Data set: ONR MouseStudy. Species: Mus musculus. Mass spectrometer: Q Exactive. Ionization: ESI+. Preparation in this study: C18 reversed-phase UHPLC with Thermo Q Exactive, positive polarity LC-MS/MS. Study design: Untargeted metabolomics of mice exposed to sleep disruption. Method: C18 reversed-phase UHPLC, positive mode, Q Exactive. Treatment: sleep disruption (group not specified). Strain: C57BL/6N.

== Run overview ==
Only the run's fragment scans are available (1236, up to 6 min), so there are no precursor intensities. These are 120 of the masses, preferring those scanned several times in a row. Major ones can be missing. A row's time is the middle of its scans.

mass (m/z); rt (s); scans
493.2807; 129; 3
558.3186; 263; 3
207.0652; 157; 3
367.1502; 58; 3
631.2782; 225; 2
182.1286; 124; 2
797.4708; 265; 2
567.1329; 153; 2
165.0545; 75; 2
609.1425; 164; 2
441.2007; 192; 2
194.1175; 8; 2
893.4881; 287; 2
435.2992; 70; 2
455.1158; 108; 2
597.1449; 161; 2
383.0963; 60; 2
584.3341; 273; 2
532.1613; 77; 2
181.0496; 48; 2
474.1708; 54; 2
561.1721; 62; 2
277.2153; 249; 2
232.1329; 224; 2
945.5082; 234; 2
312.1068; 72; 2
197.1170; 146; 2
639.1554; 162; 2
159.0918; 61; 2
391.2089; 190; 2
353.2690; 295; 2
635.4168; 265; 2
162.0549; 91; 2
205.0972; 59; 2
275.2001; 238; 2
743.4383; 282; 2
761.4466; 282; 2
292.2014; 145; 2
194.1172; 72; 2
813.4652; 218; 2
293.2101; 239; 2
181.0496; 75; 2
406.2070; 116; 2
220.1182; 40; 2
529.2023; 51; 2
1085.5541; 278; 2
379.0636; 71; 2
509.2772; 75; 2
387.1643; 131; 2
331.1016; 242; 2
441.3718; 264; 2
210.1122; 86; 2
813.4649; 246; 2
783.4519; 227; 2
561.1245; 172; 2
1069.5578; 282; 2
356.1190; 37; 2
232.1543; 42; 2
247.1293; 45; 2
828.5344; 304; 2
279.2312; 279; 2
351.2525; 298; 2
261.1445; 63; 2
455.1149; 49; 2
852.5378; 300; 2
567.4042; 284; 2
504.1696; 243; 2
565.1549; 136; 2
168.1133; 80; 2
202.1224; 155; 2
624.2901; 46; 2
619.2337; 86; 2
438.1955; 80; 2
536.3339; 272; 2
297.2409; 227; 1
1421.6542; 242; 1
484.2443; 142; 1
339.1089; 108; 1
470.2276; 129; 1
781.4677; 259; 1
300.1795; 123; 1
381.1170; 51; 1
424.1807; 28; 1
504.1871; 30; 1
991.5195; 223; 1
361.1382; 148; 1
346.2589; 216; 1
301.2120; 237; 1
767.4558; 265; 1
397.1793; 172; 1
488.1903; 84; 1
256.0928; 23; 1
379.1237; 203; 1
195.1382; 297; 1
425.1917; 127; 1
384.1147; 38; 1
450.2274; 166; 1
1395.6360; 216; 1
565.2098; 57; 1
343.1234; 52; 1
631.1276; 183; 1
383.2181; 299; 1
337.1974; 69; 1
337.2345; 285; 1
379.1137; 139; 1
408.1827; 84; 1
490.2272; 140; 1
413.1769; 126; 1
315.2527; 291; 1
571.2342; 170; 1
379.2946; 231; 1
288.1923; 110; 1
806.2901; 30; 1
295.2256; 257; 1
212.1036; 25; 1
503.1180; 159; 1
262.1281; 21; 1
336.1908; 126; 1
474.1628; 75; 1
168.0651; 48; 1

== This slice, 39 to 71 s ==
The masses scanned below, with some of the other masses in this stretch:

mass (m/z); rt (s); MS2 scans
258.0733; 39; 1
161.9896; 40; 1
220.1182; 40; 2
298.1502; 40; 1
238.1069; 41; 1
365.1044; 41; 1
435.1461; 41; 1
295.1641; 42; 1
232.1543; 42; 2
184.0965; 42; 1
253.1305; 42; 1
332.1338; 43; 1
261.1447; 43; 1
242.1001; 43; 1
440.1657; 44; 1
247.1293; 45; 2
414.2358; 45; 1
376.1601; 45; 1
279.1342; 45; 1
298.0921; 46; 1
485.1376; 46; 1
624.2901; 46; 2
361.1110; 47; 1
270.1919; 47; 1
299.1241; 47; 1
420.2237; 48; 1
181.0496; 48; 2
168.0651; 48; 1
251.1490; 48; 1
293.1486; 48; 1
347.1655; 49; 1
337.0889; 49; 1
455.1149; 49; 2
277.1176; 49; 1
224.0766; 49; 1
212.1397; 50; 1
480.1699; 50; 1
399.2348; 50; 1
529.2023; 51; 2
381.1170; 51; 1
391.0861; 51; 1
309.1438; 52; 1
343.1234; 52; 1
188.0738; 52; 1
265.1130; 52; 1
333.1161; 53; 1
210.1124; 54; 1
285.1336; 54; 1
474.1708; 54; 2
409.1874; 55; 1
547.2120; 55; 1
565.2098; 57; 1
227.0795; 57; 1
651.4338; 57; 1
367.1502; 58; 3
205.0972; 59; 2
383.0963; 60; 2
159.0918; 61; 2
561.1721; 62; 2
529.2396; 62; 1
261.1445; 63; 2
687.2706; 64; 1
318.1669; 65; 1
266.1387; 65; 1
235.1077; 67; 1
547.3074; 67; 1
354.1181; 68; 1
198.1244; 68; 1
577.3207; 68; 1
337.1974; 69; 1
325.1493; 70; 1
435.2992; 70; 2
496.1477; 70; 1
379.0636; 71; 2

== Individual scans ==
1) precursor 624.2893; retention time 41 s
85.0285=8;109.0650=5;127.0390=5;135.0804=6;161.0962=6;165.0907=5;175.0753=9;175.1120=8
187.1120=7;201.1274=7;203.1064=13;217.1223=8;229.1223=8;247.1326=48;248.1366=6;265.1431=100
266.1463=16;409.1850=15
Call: Ion formula probably C27H46NO15+. Estimated probability 0.68.
Fragment ions:
  m/z 265.1431 C15H21O4+
  m/z 247.1326 C15H19O3+
  m/z 229.1223 C15H17O2+
  m/z 217.1223 C14H17O2+
  m/z 203.1064 C13H15O2+
  m/z 201.1274 C14H17O+
  m/z 187.1120 C13H15O+
  m/z 175.1120 C12H15O+
  m/z 175.0753 C11H11O2+
  m/z 165.0907 C10H13O2+
  m/z 161.0962 C11H13O+
  m/z 135.0804 C9H11O+
  m/z 127.0390 C6H7O3+
  m/z 109.0650 C7H9O+
  m/z 85.0285 C4H5O2+

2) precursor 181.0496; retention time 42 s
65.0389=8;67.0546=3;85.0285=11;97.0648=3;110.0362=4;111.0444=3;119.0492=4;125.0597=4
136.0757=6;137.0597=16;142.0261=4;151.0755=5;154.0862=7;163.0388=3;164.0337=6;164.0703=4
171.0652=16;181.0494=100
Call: Losses from the precursor: H2O to 163.0388, CO2 to 137.0597. Small ions: 111.0444 C6H7O2+, 85.0285 C4H5O2+, 67.0546 C5H7+, 65.0389 C5H5+.

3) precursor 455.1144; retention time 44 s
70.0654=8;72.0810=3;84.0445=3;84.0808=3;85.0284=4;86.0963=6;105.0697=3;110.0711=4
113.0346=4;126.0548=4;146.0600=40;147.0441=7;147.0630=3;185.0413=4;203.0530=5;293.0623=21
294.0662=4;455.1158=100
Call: Losses from the precursor: C6H10O5 to 293.0623. Small ions: 113.0346 C4H5N2O2+, 110.0711 C5H8N3+, 105.0697 C8H9+, 86.0963 C5H12N+, 85.0284 C4H5O2+, 84.0808 C5H10N+, 84.0445 C4H6NO+, 72.0810 C4H10N+, 70.0654 C4H8N+.

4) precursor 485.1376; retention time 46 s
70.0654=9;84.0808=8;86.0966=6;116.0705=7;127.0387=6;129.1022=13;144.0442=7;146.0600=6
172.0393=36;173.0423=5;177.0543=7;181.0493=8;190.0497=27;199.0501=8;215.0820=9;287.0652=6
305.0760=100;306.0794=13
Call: Losses from the precursor: C6H12O6 to 305.0760. Small ions: 116.0705 C5H10NO2+, 86.0966 C5H12N+, 84.0808 C5H10N+, 70.0654 C4H8N+. Formula candidates: C18H26N2NaO12+ 0.24; C24H25N2O7S+ 0.11.

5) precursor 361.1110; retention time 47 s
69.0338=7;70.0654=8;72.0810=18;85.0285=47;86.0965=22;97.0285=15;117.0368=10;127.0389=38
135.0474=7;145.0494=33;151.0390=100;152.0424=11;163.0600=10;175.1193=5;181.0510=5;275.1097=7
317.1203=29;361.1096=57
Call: Losses from the precursor: CO2 to 317.1203. Small ions: 97.0285 C5H5O2+, 86.0965 C5H12N+, 85.0285 C4H5O2+, 72.0810 C4H10N+, 70.0654 C4H8N+, 69.0338 C4H5O+.

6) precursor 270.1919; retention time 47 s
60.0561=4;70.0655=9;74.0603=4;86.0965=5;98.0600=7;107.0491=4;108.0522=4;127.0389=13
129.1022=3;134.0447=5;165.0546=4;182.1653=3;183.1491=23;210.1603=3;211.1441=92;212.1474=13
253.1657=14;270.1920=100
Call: Tentatively cyclo(L-Leu-Arg), CC(C)CC1NC(=O)C(CCCNC(=N)N)NC1=O or a related isomer (C12H23N5O2, [M+H]+). Estimated probability 0.50. Likely class: Carboxylic acids and derivatives.
Fragment ions:
  m/z 270.1920 precursor
  m/z 253.1657 C12H21N4O2+
  m/z 211.1441 C11H19N2O2+
  m/z 183.1491 C10H19N2O+
  m/z 107.0491 C7H7O+
  m/z 98.0600 C5H8NO+
  m/z 86.0965 C5H12N+
  m/z 74.0603 C3H8NO+
  m/z 70.0655 C4H8N+
Structure candidates for C12H23N5O2 [M+H]+, most likely first:
  cyclo(L-Leu-Arg), CC(C)CC1NC(=O)C(CCCNC(=N)N)NC1=O (36%)
  CCC(C)C1NC(=O)C(CCCNC(=N)N)NC1=O (in silico) (8%)
  none of these (56%)

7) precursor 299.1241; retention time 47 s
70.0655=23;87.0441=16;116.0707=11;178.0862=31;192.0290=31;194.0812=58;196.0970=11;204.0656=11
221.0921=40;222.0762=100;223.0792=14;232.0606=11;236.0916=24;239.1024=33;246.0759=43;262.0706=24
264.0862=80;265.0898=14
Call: Ion formula probably C13H19N2O6+. This scan alone may not settle the call. Estimated probability 0.82.
Fragment ions:
  m/z 264.0862 C13H14NO5+
  m/z 246.0759 C13H12NO4+
  m/z 239.1024 C11H15N2O4+
  m/z 236.0916 C12H14NO4+
  m/z 232.0606 C12H10NO4+
  m/z 222.0762 C11H12NO4+
  m/z 221.0921 C11H13N2O3+
  m/z 204.0656 C11H10NO3+
  m/z 196.0970 C10H14NO3+
  m/z 194.0812 C10H12NO3+
  m/z 178.0862 C10H12NO2+
  m/z 116.0707 C5H10NO2+
  m/z 87.0441 C4H7O2+
  m/z 70.0655 C4H8N+

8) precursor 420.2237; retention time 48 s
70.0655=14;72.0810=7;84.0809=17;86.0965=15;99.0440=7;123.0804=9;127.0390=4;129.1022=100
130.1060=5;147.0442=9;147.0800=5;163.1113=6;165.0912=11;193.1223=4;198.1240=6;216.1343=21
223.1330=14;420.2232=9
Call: Small ions: 86.0965 C5H12N+, 84.0809 C5H10N+, 72.0810 C4H10N+, 70.0655 C4H8N+.

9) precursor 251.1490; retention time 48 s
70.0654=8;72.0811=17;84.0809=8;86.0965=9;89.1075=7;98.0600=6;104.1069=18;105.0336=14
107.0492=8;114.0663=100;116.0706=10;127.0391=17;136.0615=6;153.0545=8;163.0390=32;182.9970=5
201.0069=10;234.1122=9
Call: Small ions: 116.0706 C5H10NO2+, 104.1069 C5H14NO+, 89.1075 C4H13N2+, 86.0965 C5H12N+, 84.0809 C5H10N+, 72.0811 C4H10N+, 70.0654 C4H8N+.

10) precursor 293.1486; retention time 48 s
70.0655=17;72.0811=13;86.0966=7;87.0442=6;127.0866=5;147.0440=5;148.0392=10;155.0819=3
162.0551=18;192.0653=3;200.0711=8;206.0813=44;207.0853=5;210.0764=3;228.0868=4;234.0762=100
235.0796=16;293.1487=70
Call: Ion formula probably C15H21N2O4+. This scan alone may not settle the call. Estimated probability 0.66.
Fragment ions:
  m/z 293.1487 precursor
  m/z 234.0762 C12H12NO4+
  m/z 206.0813 C11H12NO3+
  m/z 200.0711 C12H10NO2+
  m/z 162.0551 C9H8NO2+
  m/z 148.0392 C8H6NO2+
  m/z 147.0440 C9H7O2+
  m/z 127.0866 C6H11N2O+
  m/z 87.0442 C4H7O2+
  m/z 86.0966 C5H12N+
  m/z 72.0811 C4H10N+
  m/z 70.0655 C4H8N+

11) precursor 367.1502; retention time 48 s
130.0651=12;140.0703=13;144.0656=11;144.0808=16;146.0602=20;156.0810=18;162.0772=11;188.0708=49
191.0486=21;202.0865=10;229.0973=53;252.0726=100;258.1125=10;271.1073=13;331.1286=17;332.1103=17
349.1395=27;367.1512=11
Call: Tentatively 1-beta-D-Glucopyranosyl-L-tryptophan, NC(Cc1cn(C2OC(CO)C(O)C(O)C2O)c2ccccc12)C(=O)O or a related isomer (C17H22N2O7, [M+H]+). Estimated probability 0.68.
Fragment ions:
  m/z 367.1512 precursor
  m/z 349.1395 C17H21N2O6+
  m/z 331.1286 C17H19N2O5+
  m/z 271.1073 C15H15N2O3+
  m/z 258.1125 C15H16NO3+
  m/z 252.0726 C11H12N2O5+•
  m/z 229.0973 C13H13N2O2+
  m/z 202.0865 C12H12NO2+
  m/z 188.0708 C11H10NO2+
  m/z 156.0810 C11H10N+
  m/z 146.0602 C9H8NO+
  m/z 144.0808 C10H10N+
  m/z 144.0656 C6H10NO3+
  m/z 140.0703 C7H10NO2+
  m/z 130.0651 C9H8N+
Structure candidates for C17H22N2O7 [M+H]+, most likely first:
  1-beta-D-Glucopyranosyl-L-tryptophan, NC(Cc1cn(C2OC(CO)C(O)C(O)C2O)c2ccccc12)C(=O)O (16%)
  Tryptophan 2-C-mannoside, NC(Cc1c(C2OC(CO)C(O)C(O)C2O)[nH]c2ccccc12)C(=O)O (11%)
  none of these (73%)

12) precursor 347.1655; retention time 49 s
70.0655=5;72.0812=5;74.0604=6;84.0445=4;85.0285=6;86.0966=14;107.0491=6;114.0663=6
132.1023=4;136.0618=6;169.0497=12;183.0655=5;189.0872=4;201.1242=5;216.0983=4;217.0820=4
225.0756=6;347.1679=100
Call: Small ions: 132.1023 C6H14NO2+, 86.0966 C5H12N+, 85.0285 C4H5O2+, 84.0445 C4H6NO+, 74.0604 C3H8NO+, 72.0812 C4H10N+, 70.0655 C4H8N+.

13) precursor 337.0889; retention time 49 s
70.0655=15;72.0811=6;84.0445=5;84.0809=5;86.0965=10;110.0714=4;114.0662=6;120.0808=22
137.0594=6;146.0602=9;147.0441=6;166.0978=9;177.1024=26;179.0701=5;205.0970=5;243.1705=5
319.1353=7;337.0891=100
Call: Small ions: 120.0808 C8H10N+, 86.0965 C5H12N+, 84.0809 C5H10N+, 84.0445 C4H6NO+, 72.0811 C4H10N+, 70.0655 C4H8N+.

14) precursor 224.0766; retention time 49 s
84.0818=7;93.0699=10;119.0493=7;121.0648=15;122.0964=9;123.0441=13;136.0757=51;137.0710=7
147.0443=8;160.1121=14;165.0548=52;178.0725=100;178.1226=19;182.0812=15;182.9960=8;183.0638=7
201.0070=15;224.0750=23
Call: Ion formula probably C7H14NO7+. May be an in-source fragment.

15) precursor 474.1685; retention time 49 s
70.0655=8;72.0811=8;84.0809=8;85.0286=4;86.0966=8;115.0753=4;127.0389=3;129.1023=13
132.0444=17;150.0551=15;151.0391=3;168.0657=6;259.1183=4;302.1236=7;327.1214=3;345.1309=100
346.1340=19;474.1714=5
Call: Small ions: 168.0657 C8H10NO3+, 86.0966 C5H12N+, 84.0809 C5H10N+, 72.0811 C4H10N+, 70.0655 C4H8N+. Formula candidates: C23H28N3O6S+ 0.16.

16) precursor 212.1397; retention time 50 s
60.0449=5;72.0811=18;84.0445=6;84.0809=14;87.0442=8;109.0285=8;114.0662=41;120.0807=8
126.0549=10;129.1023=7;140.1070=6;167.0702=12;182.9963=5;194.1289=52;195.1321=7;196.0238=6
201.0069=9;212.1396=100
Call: Ion formula probably C10H18N3O2+. Estimated probability 0.80.
Fragment ions:
  m/z 212.1396 precursor
  m/z 194.1289 C10H16N3O+
  m/z 140.1070 C8H14NO+
  m/z 129.1023 C6H13N2O+
  m/z 126.0549 C6H8NO2+
  m/z 120.0807 C8H10N+
  m/z 114.0662 C4H8N3O+
  m/z 109.0285 C6H5O2+
  m/z 87.0442 C4H7O2+
  m/z 84.0809 C5H10N+
  m/z 84.0445 C4H6NO+
  m/z 72.0811 C4H10N+
  m/z 60.0449 C2H6NO+

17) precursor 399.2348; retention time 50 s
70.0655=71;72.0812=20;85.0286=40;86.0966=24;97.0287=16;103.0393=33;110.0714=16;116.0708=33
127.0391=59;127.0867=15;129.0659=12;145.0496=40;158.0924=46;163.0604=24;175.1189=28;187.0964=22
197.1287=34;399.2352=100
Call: Ion C17H31N6O5+, likely [M+H]+ of C17H30N6O5; structure open. Estimated probability 0.70.
Fragment ions:
  m/z 399.2352 precursor
  m/z 197.1287 C10H17N2O2+
  m/z 187.0964 C9H15O4+
  m/z 175.1189 C6H15N4O2+
  m/z 163.0604 C6H11O5+
  m/z 158.0924 C6H12N3O2+
  m/z 145.0496 C6H9O4+
  m/z 129.0659 C5H9N2O2+
  m/z 127.0867 C6H11N2O+
  m/z 127.0391 C6H7O3+
  m/z 116.0708 C5H10NO2+
  m/z 110.0714 C5H8N3+
  m/z 103.0393 C4H7O3+
  m/z 97.0287 C5H5O2+
  m/z 86.0966 C5H12N+
  m/z 85.0286 C4H5O2+
  m/z 72.0812 C4H10N+
  m/z 70.0655 C4H8N+
Structure candidates for C17H30N6O5 [M+H]+, most likely first:
  CC(C)CC(NC(=O)C1CCC(=O)N1)C(=O)NC(CCCN=C(N)N)C(=O)O (10%)
  Pyroglutamylisoleucylarginine, CCC(C)C(NC(=O)C1CCC(=O)N1)C(=O)NC(CCCN=C(N)N)C(=O)O (4%)
  none of these (86%)

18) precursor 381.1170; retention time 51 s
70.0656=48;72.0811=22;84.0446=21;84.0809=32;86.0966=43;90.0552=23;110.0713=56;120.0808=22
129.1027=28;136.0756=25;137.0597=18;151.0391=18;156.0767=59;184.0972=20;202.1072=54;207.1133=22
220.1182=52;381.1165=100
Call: Small ions: 129.1027 C6H13N2O+, 120.0808 C8H10N+, 90.0552 C3H8NO2+, 86.0966 C5H12N+, 84.0809 C5H10N+, 84.0446 C4H6NO+, 72.0811 C4H10N+, 70.0656 C4H8N+. Formula candidates: C12H22N4O8P+ 0.18.

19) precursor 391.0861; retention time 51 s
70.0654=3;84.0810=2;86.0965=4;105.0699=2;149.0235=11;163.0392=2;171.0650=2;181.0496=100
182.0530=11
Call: Ion C15H19O12+, likely [M+H]+ of C15H18O12; structure open. Estimated probability 0.90.
Fragment ions:
  m/z 181.0496 C9H9O4+
  m/z 149.0235 C8H5O3+
Structure candidates for C15H18O12 [M+H]+, most likely first:
  COc1cc(C(=O)OC(C(=O)O)C(O)C(O)C(O)C(=O)O)cc(OC)c1O (in silico) (16%)
  COc1cc(C(=O)O)cc(OC)c1OC(=O)C(O)C(O)C(O)C(O)C(=O)O (in silico) (4%)
  COC(=O)C(O)C(O)C(O)C(OC(=O)c1c(C)cc(O)c(O)c1O)C(=O)O (3%)
  none of these (77%)

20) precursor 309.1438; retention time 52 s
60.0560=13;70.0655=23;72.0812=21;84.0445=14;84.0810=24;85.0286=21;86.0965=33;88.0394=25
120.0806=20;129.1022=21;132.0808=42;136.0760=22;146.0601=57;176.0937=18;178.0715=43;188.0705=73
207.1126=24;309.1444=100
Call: Likely O=C(O)C(Cc1c[nH]c2ccccc12)NCC(O)C(O)CO (C15H20N2O5, [M+H]+). Estimated probability 0.78.
Fragment ions:
  m/z 309.1444 precursor
  m/z 207.1126 C11H15N2O2+
  m/z 188.0705 C11H10NO2+ from *C(Cc1c[nH]c2ccccc12)C(=O)O
  m/z 178.0715 C6H12NO5+ from *C(NCC(O)C(O)CO)C(=O)O
  m/z 176.0937 C10H12N2O+•
  m/z 146.0601 C9H8NO+
  m/z 136.0760 C8H10NO+
  m/z 132.0808 C9H10N+ from *Cc1c[nH]c2ccccc12
  m/z 129.1022 C6H13N2O+
  m/z 120.0806 C8H10N+
  m/z 88.0394 C3H6NO2+
  m/z 86.0965 C5H12N+
  m/z 85.0286 C4H5O2+
  m/z 84.0810 C5H10N+
  m/z 84.0445 C4H6NO+
  m/z 72.0812 C4H10N+
  m/z 70.0655 C4H8N+
Structure candidates for C15H20N2O5 [M+H]+, most likely first:
  O=C(O)C(Cc1c[nH]c2ccccc12)NCC(O)C(O)CO (78%)
  none of these (22%)

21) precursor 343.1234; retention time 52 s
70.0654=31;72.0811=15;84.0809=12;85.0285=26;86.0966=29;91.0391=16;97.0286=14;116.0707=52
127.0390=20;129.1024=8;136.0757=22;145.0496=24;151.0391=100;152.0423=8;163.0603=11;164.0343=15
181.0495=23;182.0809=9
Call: Losses from the precursor: C6H12O6 to 163.0603. Small ions: 129.1024 C6H13N2O+, 116.0707 C5H10NO2+, 97.0286 C5H5O2+, 91.0391 C3H7O3+, 86.0966 C5H12N+, 85.0285 C4H5O2+, 84.0809 C5H10N+, 72.0811 C4H10N+, 70.0654 C4H8N+.

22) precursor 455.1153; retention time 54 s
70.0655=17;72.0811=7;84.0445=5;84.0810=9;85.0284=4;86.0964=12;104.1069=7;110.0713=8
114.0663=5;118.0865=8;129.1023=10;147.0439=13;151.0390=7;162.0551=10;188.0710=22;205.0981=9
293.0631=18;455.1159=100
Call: Losses from the precursor: C6H10O5 to 293.0631. Small ions: 118.0865 C5H12NO2+, 104.1069 C5H14NO+, 86.0964 C5H12N+, 85.0284 C4H5O2+, 84.0810 C5H10N+, 84.0445 C4H6NO+, 72.0811 C4H10N+, 70.0655 C4H8N+. Formula candidates: C14H24N4O11P+ 0.11.

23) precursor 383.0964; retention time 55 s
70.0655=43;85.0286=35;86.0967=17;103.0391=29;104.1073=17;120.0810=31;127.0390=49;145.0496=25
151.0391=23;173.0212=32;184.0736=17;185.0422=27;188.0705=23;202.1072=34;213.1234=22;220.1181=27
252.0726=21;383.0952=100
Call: Small ions: 120.0810 C8H10N+, 104.1073 C5H14NO+, 103.0391 C4H7O3+, 86.0967 C5H12N+, 85.0286 C4H5O2+, 70.0655 C4H8N+. Formula candidates: C11H20N4O9P+ 0.11.

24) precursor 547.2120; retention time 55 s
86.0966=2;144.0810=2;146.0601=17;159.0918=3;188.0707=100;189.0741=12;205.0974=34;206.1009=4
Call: Ion formula probably C23H35N2O13+. Another ion of the same compound would help confirm this. Estimated probability 0.74.
Fragment ions:
  m/z 205.0974 C11H13N2O2+
  m/z 188.0707 C11H10NO2+
  m/z 146.0601 C9H8NO+

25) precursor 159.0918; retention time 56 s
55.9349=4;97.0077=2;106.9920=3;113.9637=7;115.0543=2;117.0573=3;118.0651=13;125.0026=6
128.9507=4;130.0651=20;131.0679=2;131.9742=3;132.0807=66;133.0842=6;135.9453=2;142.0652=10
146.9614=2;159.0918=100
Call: Ion C10H11N2+, likely [M+H]+ of C10H10N2; structure open. Estimated probability 0.78.
Fragment ions:
  m/z 159.0918 precursor
  m/z 142.0652 C10H8N+
  m/z 132.0807 C9H10N+
  m/z 130.0651 C9H8N+
  m/z 118.0651 C8H8N+
Structure candidates for C10H10N2 [M+H]+, most likely first:
  1,2,3,4-tetrahydropyrrolo[2,3-b]indole, c1ccc2c3c([nH]c2c1)NCC3 (14%)
  none of these (86%)

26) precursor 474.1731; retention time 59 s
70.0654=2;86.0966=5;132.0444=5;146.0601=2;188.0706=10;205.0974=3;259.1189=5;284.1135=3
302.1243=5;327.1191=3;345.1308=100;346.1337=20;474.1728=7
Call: Tentatively Folinic acid, Nc1nc(=O)c2c([nH]1)NCC(CNc1ccc(C(=O)NC(CCC(=O)O)C(=O)O)cc1)N2C=O or a related isomer (C20H23N7O7, [M+H]+). Estimated probability 0.51.
Fragment ions:
  m/z 474.1728 precursor
  m/z 345.1308 C15H17N6O4+
  m/z 188.0706 C11H10NO2+
  m/z 132.0444 C8H6NO+
  m/z 86.0966 C5H12N+
Structure candidates for C20H23N7O7 [M+H]+, most likely first:
  Folinic acid, Nc1nc(=O)c2c([nH]1)NCC(CNc1ccc(C(=O)NC(CCC(=O)O)C(=O)O)cc1)N2C=O (34%)
  10-Formyltetrahydrofolate, Nc1nc2c(c(=O)[nH]1)NC(CN(C=O)c1ccc(C(=O)NC(CCC(=O)O)C(=O)O)cc1)CN2 (9%)
  CN1C(=O)c2nc(N)nc(=O)n2CC1CNc1ccc(C(=O)NC(CCC(=O)O)C(=O)O)cc1 (3%)
  none of these (54%)

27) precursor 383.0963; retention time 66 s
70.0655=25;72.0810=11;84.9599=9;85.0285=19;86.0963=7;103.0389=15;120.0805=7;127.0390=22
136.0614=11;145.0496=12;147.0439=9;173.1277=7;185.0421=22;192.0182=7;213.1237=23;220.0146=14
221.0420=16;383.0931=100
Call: Small ions: 120.0805 C8H10N+, 103.0389 C4H7O3+, 86.0963 C5H12N+, 85.0285 C4H5O2+, 72.0810 C4H10N+, 70.0655 C4H8N+. Formula candidates: C11H20N4O9P+ 0.16.

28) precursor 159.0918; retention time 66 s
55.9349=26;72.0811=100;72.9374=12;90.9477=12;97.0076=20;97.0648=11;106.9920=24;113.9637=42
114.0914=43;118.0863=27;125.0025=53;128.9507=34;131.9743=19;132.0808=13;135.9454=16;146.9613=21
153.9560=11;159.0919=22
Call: Ion formula probably C10H11N2+. May be an in-source fragment. Much of the strong signal is not assigned to this ion.

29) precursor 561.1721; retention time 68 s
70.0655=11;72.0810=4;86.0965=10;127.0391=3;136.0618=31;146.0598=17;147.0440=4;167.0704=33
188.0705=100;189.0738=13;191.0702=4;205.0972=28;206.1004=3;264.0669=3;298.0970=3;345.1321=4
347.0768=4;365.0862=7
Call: Small ions: 86.0965 C5H12N+, 70.0655 C4H8N+.

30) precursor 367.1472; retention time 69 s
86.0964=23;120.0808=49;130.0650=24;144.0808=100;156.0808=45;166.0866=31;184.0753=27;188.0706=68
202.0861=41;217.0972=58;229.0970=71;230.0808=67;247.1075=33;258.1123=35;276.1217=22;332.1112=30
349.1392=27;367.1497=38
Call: Tentatively Tryptophan 2-C-mannoside, NC(Cc1c(C2OC(CO)C(O)C(O)C2O)[nH]c2ccccc12)C(=O)O (C17H22N2O7, [M+H]+). Estimated probability 0.52.
Fragment ions:
  m/z 367.1497 precursor
  m/z 349.1392 C17H21N2O6+
  m/z 332.1112 C17H18NO6+
  m/z 276.1217 C15H18NO4+
  m/z 258.1123 C15H16NO3+
  m/z 247.1075 C13H15N2O3+
  m/z 230.0808 C13H12NO3+
  m/z 229.0970 C13H13N2O2+
  m/z 217.0972 C12H13N2O2+
  m/z 202.0861 C12H12NO2+
  m/z 188.0706 C11H10NO2+
  m/z 184.0753 C12H10NO+
  m/z 166.0866 C9H12NO2+
  m/z 156.0808 C11H10N+
  m/z 144.0808 C10H10N+
  m/z 130.0650 C9H8N+
  m/z 120.0808 C8H10N+
  m/z 86.0964 C5H12N+
Structure candidates for C17H22N2O7 [M+H]+, most likely first:
  Tryptophan 2-C-mannoside, NC(Cc1c(C2OC(CO)C(O)C(O)C2O)[nH]c2ccccc12)C(=O)O (52%)
  1-beta-D-Glucopyranosyl-L-tryptophan, NC(Cc1cn(C2OC(CO)C(O)C(O)C2O)c2ccccc12)C(=O)O (12%)
  O=C(O)C1Cc2c([nH]c3ccccc23)C(C(O)C(O)C(O)C(O)CO)N1 (7%)
  NC(Cc1c[nH]c2ccccc12)C(=O)OC1C(O)OC(CO)C(O)C1O (3%)
  none of these (26%)

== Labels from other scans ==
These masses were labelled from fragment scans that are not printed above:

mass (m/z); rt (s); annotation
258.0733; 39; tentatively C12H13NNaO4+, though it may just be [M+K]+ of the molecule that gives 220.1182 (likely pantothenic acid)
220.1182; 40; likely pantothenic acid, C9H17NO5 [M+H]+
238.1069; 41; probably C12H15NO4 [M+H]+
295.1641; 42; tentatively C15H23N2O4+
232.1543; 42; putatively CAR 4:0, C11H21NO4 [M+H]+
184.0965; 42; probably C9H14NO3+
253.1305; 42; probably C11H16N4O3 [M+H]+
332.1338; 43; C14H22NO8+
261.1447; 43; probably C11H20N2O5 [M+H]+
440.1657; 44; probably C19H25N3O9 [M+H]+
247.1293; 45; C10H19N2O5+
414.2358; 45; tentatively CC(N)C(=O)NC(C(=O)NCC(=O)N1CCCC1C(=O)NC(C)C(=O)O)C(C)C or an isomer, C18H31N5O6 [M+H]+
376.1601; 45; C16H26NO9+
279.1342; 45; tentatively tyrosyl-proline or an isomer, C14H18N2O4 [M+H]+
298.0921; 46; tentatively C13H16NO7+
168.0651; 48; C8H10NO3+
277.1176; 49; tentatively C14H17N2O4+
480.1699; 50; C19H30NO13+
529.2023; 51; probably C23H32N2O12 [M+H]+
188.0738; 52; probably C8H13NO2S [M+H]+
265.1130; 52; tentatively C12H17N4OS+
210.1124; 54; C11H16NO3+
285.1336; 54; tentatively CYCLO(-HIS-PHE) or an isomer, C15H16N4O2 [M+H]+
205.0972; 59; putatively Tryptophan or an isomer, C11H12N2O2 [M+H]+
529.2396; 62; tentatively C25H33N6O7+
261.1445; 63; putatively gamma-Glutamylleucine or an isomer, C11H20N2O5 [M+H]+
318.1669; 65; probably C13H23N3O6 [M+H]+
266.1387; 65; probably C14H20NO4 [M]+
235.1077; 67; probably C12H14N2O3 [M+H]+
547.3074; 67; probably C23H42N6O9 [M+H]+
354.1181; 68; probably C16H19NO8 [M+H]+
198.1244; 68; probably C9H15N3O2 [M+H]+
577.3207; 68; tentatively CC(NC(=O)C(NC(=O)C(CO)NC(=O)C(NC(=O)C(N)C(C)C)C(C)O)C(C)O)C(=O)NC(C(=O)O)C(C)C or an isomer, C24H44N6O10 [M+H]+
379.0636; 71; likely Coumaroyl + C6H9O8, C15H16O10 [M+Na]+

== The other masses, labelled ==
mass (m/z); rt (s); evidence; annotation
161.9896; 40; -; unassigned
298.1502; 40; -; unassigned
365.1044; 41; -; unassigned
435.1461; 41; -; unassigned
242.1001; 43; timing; probably [M+Na]+ of the molecule that gives 220.1182 (likely pantothenic acid)
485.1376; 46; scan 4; unassigned
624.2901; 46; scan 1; tentatively C27H46NO15+
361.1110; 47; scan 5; unassigned
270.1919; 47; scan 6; tentatively cyclo(L-Leu-Arg) or an isomer, C12H23N5O2 [M+H]+
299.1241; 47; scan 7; tentatively C13H19N2O6+
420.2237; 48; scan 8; unassigned
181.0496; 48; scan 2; unassigned
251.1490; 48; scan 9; unassigned
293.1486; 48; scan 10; tentatively C15H21N2O4+
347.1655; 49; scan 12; unassigned
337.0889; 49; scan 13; unassigned
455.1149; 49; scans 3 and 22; unassigned
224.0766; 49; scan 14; tentatively C7H14NO7+
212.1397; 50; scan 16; tentatively C10H18N3O2+
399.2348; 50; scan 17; probably C17H30N6O5 [M+H]+
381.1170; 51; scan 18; unassigned
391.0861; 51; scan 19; probably C15H18O12 [M+H]+
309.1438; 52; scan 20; likely O=C(O)C(Cc1c[nH]c2ccccc12)NCC(O)C(O)CO, C15H20N2O5 [M+H]+
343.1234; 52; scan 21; unassigned
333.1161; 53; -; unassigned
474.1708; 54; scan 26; tentatively Folinic acid or an isomer, C20H23N7O7 [M+H]+
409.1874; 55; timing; probably [2M+H]+ of the molecule that gives 205.0972 (putatively Tryptophan or an isomer)
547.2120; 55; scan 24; tentatively C23H35N2O13+
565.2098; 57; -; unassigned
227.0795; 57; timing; probably [M+Na]+ of the molecule that gives 205.0972 (putatively Tryptophan or an isomer)
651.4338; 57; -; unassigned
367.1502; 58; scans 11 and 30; tentatively 1-beta-D-Glucopyranosyl-L-tryptophan or an isomer, C17H22N2O7 [M+H]+
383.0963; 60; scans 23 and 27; unassigned
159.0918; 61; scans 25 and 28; probably C10H10N2 [M+H]+
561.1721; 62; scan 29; unassigned
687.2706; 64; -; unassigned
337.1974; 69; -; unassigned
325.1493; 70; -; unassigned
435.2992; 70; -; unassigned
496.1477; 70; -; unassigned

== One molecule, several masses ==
- At 40 s, 2 masses probably come from one molecule, likely pantothenic acid (C9H17NO5): 220.1182 [M+H]+ and 242.1001 [M+Na]+.
- At 59 s, 3 masses probably come from one molecule, putatively Tryptophan or an isomer (C11H12N2O2): 205.0972 [M+H]+, 227.0795 [M+Na]+ and 409.1874 [2M+H]+.